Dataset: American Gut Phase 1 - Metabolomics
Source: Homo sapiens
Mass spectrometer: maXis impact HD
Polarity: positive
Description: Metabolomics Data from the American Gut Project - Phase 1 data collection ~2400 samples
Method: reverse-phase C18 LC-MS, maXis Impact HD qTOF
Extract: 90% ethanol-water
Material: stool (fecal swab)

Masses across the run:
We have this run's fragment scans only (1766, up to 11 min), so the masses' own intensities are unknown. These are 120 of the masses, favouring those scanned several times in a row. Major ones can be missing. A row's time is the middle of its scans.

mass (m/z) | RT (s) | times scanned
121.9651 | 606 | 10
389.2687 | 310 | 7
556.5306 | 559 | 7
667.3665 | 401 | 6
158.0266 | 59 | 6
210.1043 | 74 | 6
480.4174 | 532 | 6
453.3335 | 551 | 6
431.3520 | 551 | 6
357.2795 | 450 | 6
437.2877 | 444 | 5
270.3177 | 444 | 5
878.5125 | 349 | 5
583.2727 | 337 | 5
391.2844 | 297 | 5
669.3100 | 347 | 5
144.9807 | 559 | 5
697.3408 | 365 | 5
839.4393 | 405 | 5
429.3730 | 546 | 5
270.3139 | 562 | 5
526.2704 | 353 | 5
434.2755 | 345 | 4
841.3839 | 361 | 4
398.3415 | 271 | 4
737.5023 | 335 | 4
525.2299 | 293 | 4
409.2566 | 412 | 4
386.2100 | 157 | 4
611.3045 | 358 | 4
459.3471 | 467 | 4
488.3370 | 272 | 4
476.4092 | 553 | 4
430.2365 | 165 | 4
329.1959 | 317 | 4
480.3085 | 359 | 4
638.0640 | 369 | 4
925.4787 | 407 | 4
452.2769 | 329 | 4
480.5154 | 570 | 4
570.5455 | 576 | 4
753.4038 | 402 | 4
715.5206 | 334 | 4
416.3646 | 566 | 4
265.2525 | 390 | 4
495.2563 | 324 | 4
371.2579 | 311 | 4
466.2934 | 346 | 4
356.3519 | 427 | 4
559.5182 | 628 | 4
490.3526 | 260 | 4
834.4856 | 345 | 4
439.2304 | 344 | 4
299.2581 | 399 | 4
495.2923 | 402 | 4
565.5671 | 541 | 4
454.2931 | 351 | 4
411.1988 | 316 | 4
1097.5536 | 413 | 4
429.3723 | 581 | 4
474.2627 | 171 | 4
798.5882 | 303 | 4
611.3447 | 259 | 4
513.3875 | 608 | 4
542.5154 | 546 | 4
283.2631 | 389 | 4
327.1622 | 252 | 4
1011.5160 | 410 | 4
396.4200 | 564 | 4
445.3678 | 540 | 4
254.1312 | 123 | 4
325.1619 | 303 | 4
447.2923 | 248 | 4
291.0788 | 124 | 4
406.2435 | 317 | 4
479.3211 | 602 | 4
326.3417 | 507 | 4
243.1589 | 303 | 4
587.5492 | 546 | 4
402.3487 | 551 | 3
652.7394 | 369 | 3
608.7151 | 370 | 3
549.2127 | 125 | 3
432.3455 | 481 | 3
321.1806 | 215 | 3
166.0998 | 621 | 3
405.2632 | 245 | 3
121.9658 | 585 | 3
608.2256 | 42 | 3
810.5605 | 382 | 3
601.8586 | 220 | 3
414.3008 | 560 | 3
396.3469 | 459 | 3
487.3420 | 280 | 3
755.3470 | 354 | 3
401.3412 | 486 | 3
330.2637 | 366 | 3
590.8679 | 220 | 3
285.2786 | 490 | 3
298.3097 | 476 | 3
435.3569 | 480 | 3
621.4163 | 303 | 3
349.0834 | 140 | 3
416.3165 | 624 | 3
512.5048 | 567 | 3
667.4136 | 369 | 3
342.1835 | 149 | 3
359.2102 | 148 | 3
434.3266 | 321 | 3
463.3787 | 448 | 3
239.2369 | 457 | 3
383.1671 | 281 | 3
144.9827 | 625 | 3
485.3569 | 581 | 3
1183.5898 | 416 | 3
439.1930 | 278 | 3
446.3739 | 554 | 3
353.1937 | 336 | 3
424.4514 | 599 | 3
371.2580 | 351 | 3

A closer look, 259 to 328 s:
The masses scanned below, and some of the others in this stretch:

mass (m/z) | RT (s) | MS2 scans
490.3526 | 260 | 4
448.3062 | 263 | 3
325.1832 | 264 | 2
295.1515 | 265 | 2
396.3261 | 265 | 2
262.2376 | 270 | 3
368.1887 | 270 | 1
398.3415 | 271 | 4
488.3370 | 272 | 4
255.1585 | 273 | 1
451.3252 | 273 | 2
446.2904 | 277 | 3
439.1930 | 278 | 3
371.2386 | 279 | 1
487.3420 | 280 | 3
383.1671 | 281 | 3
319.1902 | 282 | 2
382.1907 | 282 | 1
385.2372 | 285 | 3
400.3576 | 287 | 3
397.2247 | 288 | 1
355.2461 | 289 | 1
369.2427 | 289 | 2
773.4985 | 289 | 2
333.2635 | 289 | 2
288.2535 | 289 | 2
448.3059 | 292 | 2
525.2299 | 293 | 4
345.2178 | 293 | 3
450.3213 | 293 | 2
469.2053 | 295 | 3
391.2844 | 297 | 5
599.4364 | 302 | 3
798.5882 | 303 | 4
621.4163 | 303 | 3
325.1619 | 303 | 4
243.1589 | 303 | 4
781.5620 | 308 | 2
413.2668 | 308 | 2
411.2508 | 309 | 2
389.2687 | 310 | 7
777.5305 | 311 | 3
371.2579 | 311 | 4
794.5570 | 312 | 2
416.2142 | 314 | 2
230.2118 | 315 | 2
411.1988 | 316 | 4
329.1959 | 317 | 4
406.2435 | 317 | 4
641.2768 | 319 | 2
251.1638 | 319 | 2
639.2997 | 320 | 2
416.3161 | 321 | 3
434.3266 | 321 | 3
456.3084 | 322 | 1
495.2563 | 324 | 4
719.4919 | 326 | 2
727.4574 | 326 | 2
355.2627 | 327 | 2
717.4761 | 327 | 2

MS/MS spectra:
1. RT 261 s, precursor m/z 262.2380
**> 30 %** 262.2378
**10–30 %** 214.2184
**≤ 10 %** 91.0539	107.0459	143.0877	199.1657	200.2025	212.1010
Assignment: Tentative composition C14H32NO3+. This scan alone may not settle the call.

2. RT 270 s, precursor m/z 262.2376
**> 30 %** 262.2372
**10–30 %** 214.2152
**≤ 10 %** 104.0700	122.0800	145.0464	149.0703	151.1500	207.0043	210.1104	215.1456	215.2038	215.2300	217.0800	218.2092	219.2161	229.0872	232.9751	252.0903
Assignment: Tentative composition C14H32NO3+.

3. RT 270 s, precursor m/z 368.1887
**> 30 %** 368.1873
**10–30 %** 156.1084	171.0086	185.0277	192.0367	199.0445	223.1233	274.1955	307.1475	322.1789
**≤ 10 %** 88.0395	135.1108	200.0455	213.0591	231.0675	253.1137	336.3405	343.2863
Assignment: Ion formula C19H30NO4S+; adduct and structure open. This scan alone may not settle the call.

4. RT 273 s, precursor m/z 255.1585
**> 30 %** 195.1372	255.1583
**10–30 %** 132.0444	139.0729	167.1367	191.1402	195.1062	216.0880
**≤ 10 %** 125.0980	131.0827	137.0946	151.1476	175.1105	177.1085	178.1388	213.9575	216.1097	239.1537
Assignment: Tentative composition C14H23O4+. Confidence 0.60.
Assigned peaks: m/z 255.1583 precursor | m/z 195.1372 C12H19O2+ loss of C2H4O2 | m/z 175.1105 C12H15O+ | m/z 151.1476 C11H19+

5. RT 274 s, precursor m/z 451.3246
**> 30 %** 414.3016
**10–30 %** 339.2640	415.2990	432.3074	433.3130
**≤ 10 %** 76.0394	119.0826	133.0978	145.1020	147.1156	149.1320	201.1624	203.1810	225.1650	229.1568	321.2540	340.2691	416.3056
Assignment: Ion formula C26H44NO5+; adduct and structure open. What was isolated is the M+1 isotope of that ion.

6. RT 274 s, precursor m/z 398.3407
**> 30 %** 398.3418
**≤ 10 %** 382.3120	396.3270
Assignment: Ion formula C27H44NO+; adduct and structure open. This scan alone may not settle the call.

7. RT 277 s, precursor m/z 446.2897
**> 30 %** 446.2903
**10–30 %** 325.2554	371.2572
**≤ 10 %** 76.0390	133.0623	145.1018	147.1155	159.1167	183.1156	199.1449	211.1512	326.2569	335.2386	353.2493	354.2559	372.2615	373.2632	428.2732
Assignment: Ion formula C26H40NO5+; adduct and structure open.

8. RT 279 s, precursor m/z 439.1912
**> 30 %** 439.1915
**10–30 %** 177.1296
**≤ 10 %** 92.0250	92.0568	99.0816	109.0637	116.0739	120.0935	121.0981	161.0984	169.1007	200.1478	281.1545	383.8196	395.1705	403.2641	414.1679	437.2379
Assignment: Tentative composition C20H32NaO9+. This scan alone may not settle the call.

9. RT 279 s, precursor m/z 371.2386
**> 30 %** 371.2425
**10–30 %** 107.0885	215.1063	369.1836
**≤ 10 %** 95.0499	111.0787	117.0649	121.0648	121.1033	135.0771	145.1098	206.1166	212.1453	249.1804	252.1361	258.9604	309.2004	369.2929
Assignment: Low-mass fragments fit 121.0648 C8H9O+, 117.0649 C4H9N2O2+. No confident formula. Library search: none.

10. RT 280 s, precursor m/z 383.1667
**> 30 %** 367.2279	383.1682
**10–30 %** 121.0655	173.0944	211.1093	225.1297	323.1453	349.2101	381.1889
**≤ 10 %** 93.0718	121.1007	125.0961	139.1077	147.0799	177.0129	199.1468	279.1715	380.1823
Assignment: Tentative composition C17H28NaO8+. This scan alone may not settle the call.

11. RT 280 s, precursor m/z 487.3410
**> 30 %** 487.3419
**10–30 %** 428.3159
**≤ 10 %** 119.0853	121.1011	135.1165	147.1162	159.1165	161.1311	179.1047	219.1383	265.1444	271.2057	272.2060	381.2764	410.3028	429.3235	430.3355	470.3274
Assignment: Ion formula C30H47O5+; adduct and structure open. This scan alone may not settle the call.

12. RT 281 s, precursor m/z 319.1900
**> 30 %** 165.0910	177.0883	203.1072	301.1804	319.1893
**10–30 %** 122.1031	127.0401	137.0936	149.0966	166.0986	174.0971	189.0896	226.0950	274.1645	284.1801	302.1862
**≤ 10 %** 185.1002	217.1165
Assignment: Likely formula C19H26O4 ([M+H]+, ion C19H27O4+).

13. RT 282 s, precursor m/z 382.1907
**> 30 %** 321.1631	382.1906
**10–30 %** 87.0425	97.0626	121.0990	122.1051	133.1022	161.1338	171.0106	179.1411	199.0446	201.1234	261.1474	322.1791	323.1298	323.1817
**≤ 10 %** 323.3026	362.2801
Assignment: Tentative composition C18H30NaO7+. What was isolated is the M+1 isotope of that ion.

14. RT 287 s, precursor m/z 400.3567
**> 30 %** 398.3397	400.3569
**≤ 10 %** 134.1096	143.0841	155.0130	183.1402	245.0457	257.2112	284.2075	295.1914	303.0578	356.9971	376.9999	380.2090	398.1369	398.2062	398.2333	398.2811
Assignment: Ion formula C27H46NO+; adduct and structure open. This scan alone may not settle the call.

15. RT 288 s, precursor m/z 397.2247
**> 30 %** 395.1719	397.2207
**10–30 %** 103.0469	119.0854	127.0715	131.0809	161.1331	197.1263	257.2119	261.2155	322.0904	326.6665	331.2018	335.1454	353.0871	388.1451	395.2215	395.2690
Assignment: Low-mass fragments fit 131.0809 C5H11N2O2+, 119.0854 C9H11+. No confident formula. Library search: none.

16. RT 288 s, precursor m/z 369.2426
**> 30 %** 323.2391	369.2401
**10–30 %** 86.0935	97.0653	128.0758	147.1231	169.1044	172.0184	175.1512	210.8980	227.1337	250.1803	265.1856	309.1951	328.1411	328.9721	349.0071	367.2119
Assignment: Tentative composition C24H33O3+. This scan alone may not settle the call.

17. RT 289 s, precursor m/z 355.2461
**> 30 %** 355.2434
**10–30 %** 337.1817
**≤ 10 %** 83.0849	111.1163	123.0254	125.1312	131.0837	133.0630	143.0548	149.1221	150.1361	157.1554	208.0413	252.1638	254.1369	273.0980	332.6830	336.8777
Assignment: Tentative composition C18H36NaO5+. This ion alone may not settle the call.

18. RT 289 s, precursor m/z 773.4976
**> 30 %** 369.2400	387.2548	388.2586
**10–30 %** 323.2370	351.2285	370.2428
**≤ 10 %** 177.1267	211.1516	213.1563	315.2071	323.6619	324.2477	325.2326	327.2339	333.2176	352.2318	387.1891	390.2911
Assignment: Ion formula C48H69O8+; adduct and structure open. This scan alone may not settle the call.

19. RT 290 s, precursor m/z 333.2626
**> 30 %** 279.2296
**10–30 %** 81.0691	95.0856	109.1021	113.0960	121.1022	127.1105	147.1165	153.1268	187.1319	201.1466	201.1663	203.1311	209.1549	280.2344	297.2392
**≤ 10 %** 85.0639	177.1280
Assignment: Ion formula C18H37O5+; adduct and structure open. This scan alone may not settle the call.

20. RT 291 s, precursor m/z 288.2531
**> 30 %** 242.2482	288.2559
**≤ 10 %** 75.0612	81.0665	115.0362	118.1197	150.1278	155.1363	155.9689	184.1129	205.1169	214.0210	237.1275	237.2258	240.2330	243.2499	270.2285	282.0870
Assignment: Mass differences fit CH2O2 to 242.2482. Ranked ion formulas (unconfirmed): C16H34NO3+, score 0.15. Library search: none.

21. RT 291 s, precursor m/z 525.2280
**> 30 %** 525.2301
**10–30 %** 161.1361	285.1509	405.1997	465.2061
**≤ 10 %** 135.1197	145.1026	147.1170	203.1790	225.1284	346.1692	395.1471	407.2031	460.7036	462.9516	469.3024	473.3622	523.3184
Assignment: Tentative composition C24H38NaO11+. This scan alone may not settle the call.

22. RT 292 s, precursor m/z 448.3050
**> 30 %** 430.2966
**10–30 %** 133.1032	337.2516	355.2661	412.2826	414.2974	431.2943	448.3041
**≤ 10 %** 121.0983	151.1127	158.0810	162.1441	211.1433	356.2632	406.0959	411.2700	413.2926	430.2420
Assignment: Likely formula C26H41NO5 ([M+H]+, ion C26H42NO5+).

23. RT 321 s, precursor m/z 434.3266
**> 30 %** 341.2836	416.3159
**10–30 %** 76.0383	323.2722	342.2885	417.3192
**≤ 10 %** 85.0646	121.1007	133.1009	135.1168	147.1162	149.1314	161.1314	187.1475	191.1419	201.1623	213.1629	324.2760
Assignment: Tentative: Glycolithocholic acid (C26H43NO4, [M+H]+), OC(=O)CNC(=O)CCC(C)C1CCC2C3CCC4CC(O)CCC4(C)C3CCC12C, or a close isomer. Compound class: Lipids and lipid-like molecules > Steroids and steroid derivatives.
Assigned peaks: m/z 416.3159 C26H42NO3+ loss of H2O | m/z 341.2836 C24H37O+ loss of C2H7NO3 | m/z 323.2722 C24H35+ | m/z 213.1629 C16H21+ | m/z 201.1623 C15H21+ | m/z 187.1475 C14H19+ | m/z 161.1314 C12H17+ | m/z 149.1314 C11H17+ | m/z 147.1162 C11H15+ | m/z 135.1168 C10H15+ | m/z 133.1009 C10H13+ | m/z 121.1007 C9H13+ | m/z 85.0646 C5H9O+ | m/z 76.0383 C2H6NO2+

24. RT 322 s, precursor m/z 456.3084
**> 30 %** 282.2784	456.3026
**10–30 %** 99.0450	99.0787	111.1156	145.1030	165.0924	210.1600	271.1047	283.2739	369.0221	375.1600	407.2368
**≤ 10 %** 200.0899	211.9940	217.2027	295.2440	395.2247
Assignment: Appears at about the same time as scan 23, and the two masses fit one molecule, C26H43NO4, as [M+H]+ there and [M+Na]+ here. From this scan alone: No confident formula. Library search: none.

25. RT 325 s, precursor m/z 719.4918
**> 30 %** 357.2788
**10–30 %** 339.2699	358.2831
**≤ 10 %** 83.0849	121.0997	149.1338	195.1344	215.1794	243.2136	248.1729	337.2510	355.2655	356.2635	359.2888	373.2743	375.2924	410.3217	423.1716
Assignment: Tentative composition C36H72NaO12+. This ion alone may not settle the call. Confidence 0.60.
Assigned peaks: m/z 373.2743 C24H37O3+ | m/z 357.2788 C24H37O2+ | m/z 337.2510 C24H33O+ | m/z 215.1794 C16H23+

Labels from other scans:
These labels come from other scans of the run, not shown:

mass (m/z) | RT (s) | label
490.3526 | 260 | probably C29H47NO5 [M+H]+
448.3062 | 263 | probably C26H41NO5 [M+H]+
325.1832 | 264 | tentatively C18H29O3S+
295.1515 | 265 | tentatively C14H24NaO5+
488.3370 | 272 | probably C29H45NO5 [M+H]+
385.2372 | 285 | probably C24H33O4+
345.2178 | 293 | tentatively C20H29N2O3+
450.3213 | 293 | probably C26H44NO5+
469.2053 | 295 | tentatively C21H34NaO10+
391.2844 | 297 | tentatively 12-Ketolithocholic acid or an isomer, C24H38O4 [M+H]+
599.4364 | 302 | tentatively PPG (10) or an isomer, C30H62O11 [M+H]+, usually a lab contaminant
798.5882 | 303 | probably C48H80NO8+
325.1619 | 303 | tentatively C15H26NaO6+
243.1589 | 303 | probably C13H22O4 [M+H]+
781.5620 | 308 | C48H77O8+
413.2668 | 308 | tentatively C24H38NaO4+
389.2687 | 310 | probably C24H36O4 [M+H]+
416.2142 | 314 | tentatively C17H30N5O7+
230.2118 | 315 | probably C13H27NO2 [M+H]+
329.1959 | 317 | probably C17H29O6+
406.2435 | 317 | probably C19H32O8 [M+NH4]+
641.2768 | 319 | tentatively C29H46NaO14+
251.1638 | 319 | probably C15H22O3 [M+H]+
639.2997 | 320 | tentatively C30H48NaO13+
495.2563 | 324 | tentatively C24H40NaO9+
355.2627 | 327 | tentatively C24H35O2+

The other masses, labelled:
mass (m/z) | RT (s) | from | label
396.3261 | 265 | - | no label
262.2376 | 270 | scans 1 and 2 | tentatively C14H32NO3+
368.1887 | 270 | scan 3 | probably C19H30NO4S+
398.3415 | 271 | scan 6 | probably C27H44NO+
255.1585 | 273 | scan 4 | tentatively C14H23O4+
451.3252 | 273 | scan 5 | perhaps an isotope peak of C26H44NO5+
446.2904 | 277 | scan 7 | probably C26H40NO5+
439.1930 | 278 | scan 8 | tentatively C20H32NaO9+
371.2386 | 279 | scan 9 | no label
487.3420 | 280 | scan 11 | probably C30H47O5+
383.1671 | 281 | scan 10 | tentatively C17H28NaO8+
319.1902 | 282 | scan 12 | probably C19H26O4 [M+H]+
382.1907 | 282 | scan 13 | perhaps an isotope peak of C18H30NaO7+
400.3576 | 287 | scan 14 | probably C27H46NO+
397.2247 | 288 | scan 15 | no label
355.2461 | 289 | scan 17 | tentatively C18H36NaO5+
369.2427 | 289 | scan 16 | tentatively C24H33O3+
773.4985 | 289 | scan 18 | probably C48H69O8+
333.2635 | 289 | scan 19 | probably C18H37O5+
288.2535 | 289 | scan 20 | no label
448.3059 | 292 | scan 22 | probably C26H41NO5 [M+H]+
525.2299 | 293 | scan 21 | tentatively C24H38NaO11+
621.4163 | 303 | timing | probably [M+Na]+ of the molecule that gives 599.4364 (tentatively PPG (10) or an isomer), usually a lab contaminant
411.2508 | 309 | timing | probably [M+Na]+ of the molecule that gives 389.2687 (C24H36O4)
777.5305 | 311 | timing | probably [2M+H]+ of the molecule that gives 389.2687 (C24H36O4)
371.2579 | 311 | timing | probably [M+H-H2O]+ of the molecule that gives 389.2687 (C24H36O4)
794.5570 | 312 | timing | probably [2M+NH4]+ of the molecule that gives 389.2687 (C24H36O4)
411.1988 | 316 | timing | probably [M+Na]+ of the molecule that gives 406.2435 (C19H32O8)
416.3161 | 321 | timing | probably [M+H-H2O]+ of the molecule that gives 434.3266 (tentatively Glycolithocholic acid or an isomer)
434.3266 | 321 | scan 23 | tentatively Glycolithocholic acid or an isomer, C26H43NO4 [M+H]+
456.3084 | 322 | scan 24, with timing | probably [M+Na]+ of the molecule that gives 434.3266 (tentatively Glycolithocholic acid or an isomer)
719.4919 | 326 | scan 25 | tentatively C36H72NaO12+
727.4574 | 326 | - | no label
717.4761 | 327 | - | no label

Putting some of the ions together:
- At 302 s, 2 masses probably come from one molecule, tentatively PPG (10) or an isomer (C30H62O11), usually a lab contaminant: 599.4364 [M+H]+ and 621.4163 [M+Na]+.
- At 310 s, 5 masses probably come from one molecule, C24H36O4: 389.2687 [M+H]+, 411.2508 [M+Na]+, 371.2579 [M+H-H2O]+, 777.5305 [2M+H]+ and 794.5570 [2M+NH4]+.
- At 317 s, 2 masses probably come from one molecule, C19H32O8: 406.2435 [M+NH4]+ and 411.1988 [M+Na]+.
- At 321 s, 3 masses probably come from one molecule, tentatively Glycolithocholic acid or an isomer (C26H43NO4): 434.3266 [M+H]+, 456.3084 [M+Na]+ and 416.3161 [M+H-H2O]+.